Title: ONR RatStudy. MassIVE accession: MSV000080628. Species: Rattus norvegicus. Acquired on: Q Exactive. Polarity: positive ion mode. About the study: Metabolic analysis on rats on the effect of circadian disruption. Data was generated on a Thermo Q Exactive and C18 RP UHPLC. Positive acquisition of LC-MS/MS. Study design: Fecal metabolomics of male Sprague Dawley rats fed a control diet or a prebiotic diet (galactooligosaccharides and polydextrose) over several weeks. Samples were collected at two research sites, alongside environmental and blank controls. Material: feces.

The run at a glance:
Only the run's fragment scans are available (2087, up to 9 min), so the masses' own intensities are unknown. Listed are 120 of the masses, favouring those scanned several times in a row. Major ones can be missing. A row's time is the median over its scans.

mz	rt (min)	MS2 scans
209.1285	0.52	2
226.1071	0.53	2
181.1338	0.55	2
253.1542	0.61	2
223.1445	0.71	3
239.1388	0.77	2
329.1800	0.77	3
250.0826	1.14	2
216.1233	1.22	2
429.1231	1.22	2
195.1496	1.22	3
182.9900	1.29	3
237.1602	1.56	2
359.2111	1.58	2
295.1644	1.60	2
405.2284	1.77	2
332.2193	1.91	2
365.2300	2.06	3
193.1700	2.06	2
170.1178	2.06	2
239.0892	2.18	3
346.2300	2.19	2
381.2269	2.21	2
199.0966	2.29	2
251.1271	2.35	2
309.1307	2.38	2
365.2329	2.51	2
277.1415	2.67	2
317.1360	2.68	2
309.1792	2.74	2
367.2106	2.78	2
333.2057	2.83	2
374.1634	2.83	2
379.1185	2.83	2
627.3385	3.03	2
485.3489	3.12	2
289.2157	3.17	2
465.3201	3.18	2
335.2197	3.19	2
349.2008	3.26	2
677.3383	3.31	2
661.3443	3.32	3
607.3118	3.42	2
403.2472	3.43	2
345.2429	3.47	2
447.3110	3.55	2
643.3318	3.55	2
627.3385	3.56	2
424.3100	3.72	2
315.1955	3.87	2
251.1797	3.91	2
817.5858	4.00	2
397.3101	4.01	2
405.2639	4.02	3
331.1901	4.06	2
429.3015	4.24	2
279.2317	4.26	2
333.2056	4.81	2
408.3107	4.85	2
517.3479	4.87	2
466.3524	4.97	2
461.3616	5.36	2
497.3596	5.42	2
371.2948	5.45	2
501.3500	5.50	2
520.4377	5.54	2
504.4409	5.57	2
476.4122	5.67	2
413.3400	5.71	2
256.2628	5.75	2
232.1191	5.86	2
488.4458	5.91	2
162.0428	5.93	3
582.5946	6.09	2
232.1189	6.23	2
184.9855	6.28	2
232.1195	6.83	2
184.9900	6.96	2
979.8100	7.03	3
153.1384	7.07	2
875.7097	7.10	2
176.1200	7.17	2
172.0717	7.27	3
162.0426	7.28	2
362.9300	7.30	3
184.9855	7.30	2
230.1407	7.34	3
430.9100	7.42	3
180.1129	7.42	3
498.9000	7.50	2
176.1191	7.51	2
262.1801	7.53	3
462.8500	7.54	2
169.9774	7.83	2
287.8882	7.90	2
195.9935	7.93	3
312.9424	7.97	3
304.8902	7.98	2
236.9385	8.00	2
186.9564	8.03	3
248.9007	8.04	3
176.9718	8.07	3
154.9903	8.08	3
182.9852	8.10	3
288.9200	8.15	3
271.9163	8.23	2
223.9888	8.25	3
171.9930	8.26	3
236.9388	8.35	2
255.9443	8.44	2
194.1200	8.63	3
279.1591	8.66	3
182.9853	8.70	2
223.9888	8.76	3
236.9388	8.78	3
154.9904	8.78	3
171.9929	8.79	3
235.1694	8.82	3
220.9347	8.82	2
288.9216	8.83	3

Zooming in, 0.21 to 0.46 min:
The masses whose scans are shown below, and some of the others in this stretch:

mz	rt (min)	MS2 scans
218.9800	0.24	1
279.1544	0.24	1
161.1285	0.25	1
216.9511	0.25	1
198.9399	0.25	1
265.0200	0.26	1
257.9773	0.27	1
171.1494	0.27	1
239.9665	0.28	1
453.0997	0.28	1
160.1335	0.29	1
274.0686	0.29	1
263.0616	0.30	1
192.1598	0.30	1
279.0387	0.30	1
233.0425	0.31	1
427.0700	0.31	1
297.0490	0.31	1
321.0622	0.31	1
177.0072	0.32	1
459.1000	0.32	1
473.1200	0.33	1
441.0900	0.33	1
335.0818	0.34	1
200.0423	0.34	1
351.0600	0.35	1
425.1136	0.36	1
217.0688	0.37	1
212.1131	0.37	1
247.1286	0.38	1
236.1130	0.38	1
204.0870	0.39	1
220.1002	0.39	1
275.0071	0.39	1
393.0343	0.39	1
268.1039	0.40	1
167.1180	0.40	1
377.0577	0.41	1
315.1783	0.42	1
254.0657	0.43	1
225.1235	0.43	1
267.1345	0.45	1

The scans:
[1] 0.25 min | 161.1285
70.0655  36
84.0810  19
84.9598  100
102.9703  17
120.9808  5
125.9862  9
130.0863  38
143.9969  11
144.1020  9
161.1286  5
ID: Composition C7H17N2O2+; not identified further. Some main peaks are unassigned, so the spectrum may be mixed.

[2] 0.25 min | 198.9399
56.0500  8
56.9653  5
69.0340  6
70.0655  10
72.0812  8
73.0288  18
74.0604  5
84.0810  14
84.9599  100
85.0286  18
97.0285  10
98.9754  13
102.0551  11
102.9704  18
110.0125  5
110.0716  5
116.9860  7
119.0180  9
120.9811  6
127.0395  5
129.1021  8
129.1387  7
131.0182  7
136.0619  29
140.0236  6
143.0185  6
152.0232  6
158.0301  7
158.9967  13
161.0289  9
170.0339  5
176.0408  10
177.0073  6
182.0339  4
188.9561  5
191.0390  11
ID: Formula: undetermined. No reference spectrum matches.

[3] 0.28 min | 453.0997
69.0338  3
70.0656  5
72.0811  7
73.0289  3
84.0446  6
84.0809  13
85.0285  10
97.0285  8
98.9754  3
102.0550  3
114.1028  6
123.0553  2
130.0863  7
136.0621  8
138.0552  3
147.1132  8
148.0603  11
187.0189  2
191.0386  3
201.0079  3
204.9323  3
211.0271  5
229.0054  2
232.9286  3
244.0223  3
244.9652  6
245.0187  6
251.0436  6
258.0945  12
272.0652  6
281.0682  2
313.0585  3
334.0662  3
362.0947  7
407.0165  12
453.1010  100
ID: Fragments with one fitting formula: 102.0550 C4H8NO2+, 85.0285 C4H5O2+, 84.0809 C5H10N+, 84.0446 C4H6NO+, 73.0289 C3H5O2+, 72.0811 C4H10N+, 70.0656 C4H8N+. Formula: undetermined. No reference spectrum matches.

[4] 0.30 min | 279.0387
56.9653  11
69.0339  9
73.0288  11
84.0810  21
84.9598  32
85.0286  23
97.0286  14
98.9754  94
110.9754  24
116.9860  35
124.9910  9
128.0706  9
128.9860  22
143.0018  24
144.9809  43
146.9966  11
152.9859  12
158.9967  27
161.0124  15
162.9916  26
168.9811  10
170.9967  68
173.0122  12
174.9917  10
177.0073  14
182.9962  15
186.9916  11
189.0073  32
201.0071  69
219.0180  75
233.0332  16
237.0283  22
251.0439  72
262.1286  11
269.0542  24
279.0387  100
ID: Likely calcium adduct ion: CaC8H15O8+. (p = 0.55)

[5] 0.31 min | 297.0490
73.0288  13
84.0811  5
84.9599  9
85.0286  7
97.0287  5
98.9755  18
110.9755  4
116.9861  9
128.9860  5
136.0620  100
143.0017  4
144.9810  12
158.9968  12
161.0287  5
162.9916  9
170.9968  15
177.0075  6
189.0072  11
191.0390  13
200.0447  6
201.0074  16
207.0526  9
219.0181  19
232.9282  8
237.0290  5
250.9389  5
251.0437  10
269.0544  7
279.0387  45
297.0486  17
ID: Reads as metal adduct ion. (p = 0.58)

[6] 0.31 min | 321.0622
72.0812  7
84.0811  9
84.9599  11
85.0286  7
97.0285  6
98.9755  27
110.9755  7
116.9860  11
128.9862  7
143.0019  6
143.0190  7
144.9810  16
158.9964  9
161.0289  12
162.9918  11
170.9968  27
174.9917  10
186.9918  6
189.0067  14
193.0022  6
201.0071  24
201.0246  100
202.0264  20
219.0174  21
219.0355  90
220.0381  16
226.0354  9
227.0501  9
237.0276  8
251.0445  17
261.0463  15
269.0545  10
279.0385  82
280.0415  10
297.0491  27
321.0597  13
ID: Fragments with one fitting formula: 85.0286 C4H5O2+, 84.0811 C5H10N+, 72.0812 C4H10N+. Formula: undetermined. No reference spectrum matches.

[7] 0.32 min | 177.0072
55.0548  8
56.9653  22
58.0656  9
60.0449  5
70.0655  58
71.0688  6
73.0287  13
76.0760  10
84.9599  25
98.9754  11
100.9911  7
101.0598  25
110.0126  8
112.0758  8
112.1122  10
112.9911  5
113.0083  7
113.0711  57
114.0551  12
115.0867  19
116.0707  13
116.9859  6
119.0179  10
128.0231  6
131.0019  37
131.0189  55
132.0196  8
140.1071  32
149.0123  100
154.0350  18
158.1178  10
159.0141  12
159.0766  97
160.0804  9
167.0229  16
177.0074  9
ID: Reads as metal adduct ion. (p = 0.65)

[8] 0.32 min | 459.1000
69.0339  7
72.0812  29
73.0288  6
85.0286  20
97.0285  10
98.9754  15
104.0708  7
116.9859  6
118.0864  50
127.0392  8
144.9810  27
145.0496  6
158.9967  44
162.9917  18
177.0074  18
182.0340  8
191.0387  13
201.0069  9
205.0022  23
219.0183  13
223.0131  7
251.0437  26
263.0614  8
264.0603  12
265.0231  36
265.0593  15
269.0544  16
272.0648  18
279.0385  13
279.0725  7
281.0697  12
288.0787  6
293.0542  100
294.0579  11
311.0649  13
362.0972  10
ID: Precursor loses C6H12O6 to 279.0385. Fragments with one fitting formula: 118.0864 C5H12NO2+, 104.0708 C4H10NO2+, 85.0286 C4H5O2+, 73.0288 C3H5O2+, 72.0812 C4H10N+, 69.0339 C4H5O+. Formula: undetermined. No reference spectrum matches.

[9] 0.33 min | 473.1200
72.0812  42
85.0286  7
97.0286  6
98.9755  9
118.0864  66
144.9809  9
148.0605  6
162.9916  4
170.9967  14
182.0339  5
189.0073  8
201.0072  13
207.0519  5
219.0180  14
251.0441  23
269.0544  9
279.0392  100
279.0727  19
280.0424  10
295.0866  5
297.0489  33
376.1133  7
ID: Fragments with one fitting formula: 118.0864 C5H12NO2+, 85.0286 C4H5O2+, 72.0812 C4H10N+. Tentative formulas, best first: C14H27N4O10P2+ 0.21. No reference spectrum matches.

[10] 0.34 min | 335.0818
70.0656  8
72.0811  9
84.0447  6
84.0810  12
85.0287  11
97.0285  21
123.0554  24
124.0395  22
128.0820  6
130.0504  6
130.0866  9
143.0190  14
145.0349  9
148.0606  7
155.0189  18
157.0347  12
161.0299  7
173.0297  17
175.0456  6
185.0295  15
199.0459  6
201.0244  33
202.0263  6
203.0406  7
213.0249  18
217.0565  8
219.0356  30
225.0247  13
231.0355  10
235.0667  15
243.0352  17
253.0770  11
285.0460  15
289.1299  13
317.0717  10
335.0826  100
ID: Precursor loses H2O to 317.0717, C5H8O4 to 203.0406, C6H10O5 to 173.0297, C6H12O6 to 155.0189. Fragments with one fitting formula: 130.0504 C5H8NO3+, 85.0287 C4H5O2+, 84.0810 C5H10N+, 84.0447 C4H6NO+, 72.0811 C4H10N+, 70.0656 C4H8N+. Tentative formulas, best first: C14H15N4O4S+ 0.14. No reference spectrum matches.

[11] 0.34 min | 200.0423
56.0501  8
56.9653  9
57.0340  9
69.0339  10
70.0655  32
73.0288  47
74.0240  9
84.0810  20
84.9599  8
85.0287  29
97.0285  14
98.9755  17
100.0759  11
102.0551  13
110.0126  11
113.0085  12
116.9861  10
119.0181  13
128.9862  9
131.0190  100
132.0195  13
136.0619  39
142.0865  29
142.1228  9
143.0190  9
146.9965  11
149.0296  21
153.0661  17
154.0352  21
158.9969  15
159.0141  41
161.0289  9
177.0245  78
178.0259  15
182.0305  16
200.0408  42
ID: Fragments with one fitting formula: 74.0240 C2H4NO2+, 57.0340 C3H5O+. Formula: undetermined. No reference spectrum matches.

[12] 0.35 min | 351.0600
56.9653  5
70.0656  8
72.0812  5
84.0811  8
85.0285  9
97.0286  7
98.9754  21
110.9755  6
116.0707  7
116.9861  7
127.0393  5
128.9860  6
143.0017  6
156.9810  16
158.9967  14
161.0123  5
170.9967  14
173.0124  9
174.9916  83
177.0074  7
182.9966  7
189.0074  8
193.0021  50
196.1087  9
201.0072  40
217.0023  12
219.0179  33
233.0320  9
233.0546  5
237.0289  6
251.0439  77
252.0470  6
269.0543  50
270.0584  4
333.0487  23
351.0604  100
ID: Reads as metal adduct ion. (p = 0.55)

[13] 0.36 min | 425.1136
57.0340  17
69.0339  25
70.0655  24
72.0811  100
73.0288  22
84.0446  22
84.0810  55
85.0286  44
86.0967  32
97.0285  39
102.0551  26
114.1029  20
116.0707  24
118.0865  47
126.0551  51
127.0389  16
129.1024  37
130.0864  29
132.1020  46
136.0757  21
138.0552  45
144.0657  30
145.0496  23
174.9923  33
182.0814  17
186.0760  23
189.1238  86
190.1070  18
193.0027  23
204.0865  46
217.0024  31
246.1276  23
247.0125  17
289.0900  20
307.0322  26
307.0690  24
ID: Fragments with one fitting formula: 144.0657 C6H10NO3+, 118.0865 C5H12NO2+, 116.0707 C5H10NO2+, 102.0551 C4H8NO2+, 86.0967 C5H12N+, 85.0286 C4H5O2+, 84.0810 C5H10N+, 84.0446 C4H6NO+, 73.0288 C3H5O2+, 72.0811 C4H10N+, 70.0655 C4H8N+, 57.0340 C3H5O+. Tentative formulas, best first: C17H21N4O7S+ 0.12. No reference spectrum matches.

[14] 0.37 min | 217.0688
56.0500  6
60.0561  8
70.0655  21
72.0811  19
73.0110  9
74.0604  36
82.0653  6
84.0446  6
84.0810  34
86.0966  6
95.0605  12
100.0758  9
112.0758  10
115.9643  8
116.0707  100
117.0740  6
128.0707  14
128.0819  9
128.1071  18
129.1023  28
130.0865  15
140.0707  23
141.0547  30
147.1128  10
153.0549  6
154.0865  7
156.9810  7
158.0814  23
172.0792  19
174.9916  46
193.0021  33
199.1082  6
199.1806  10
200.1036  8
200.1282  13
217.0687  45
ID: Fragments with one fitting formula: 95.0605 C5H7N2+, 84.0446 C4H6NO+, 82.0653 C5H8N+, 74.0604 C3H8NO+, 70.0655 C4H8N+, 56.0500 C3H6N+. Formula: undetermined. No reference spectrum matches.

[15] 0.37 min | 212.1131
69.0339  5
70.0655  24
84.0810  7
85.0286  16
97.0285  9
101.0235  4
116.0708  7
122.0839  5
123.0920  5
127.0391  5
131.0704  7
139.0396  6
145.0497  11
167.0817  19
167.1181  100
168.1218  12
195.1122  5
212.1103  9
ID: Ion formula probably C7H18NO6+. This spectrum alone may not be enough to confirm it.

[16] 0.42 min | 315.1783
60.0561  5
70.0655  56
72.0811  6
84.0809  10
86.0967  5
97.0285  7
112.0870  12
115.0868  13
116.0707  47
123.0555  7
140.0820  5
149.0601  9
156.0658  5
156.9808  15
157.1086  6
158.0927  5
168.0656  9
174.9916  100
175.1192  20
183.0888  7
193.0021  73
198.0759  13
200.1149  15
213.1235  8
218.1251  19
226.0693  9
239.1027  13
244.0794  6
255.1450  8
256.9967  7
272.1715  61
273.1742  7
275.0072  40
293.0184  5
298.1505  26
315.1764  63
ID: Ion C12H23N6O4+, likely [M+H]+ of C12H22N6O4; structure open. A better scan would help confirm this. (p = 0.91).
Peak formulas, by exact mass: 70.0655: C4H8N+ | 72.0811: C4H10N+ | 84.0809: C5H10N+ | 86.0967: C5H12N+ | 97.0285: C5H5O2+ | 112.0870: C5H10N3+ | 115.0868: C5H11N2O+ | 116.0707: C5H10NO2+ | 123.0555: C6H7N2O+ | 140.0820: C6H10N3O+ | 156.0658: C7H10NO3+ | 157.1086: C6H13N4O+ | 158.0927: C6H12N3O2+ | 168.0656: C8H10NO3+ | 175.1192: C6H15N4O2+ | 198.0759: C9H12NO4+ | 200.1149: C7H14N5O2+ | 213.1235: C10H17N2O3+ | 218.1251: C7H16N5O3+ (loss of C5H7NO) | 255.1450: C11H19N4O3+ (loss of CH4N2O) | 272.1715: C11H22N5O3+ (loss of HNCO) | 298.1505: C12H20N5O4+ (loss of NH3) | 315.1764: C12H23N6O4+ precursor

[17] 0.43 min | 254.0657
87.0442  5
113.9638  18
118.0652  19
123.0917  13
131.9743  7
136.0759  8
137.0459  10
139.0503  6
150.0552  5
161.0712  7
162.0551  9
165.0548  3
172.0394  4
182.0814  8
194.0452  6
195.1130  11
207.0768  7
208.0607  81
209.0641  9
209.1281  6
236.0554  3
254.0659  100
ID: Ion C11H12NO6+, likely [M+H]+ of C11H11NO6; structure open. (p = 0.82).
Peak formulas, by exact mass: 87.0442: C4H7O2+ | 118.0652: C8H8N+ | 136.0759: C8H10NO+ | 150.0552: C8H8NO2+ | 162.0551: C9H8NO2+ (loss of C2H4O4) | 165.0548: C9H9O3+ (loss of C2H3NO3) | 172.0394: C10H6NO2+ | 182.0814: C9H12NO3+ (loss of C2O3) | 194.0452: C9H8NO4+ (loss of C2H4O2) | 208.0607: C10H10NO4+ (loss of CH2O2) | 236.0554: C11H10NO5+ (loss of H2O) | 254.0659: C11H12NO6+ precursor

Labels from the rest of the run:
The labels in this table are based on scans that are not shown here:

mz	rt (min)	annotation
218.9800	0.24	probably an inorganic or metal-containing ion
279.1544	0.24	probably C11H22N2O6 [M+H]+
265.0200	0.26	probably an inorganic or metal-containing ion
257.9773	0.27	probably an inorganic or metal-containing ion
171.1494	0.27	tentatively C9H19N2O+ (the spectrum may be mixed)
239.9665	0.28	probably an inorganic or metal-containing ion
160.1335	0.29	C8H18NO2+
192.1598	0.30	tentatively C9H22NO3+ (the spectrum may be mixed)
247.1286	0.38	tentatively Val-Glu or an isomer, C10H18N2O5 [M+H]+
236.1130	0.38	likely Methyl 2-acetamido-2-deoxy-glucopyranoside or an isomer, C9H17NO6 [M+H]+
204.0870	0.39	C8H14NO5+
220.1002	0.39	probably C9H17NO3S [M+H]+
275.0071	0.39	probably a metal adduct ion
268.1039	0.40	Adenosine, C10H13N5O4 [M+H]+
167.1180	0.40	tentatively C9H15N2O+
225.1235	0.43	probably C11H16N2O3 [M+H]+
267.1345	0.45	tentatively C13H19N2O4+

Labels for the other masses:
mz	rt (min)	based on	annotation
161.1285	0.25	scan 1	probably C7H17N2O2+ (the spectrum may be mixed)
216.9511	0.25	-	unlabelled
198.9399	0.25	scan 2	unlabelled
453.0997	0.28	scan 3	unlabelled
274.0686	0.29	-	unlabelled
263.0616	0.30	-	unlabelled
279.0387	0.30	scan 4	probably a calcium adduct ion
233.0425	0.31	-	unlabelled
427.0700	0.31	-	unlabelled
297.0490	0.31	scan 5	probably a metal adduct ion
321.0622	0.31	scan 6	unlabelled
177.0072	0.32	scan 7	probably a metal adduct ion
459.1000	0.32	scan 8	unlabelled
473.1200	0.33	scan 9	unlabelled
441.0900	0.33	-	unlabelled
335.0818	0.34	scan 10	unlabelled
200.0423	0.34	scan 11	unlabelled
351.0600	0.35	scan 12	probably a metal adduct ion
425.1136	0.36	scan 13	unlabelled
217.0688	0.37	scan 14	unlabelled
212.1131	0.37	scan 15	tentatively C7H18NO6+
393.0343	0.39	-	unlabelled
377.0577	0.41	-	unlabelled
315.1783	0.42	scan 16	probably C12H22N6O4 [M+H]+
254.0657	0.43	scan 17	probably C11H11NO6 [M+H]+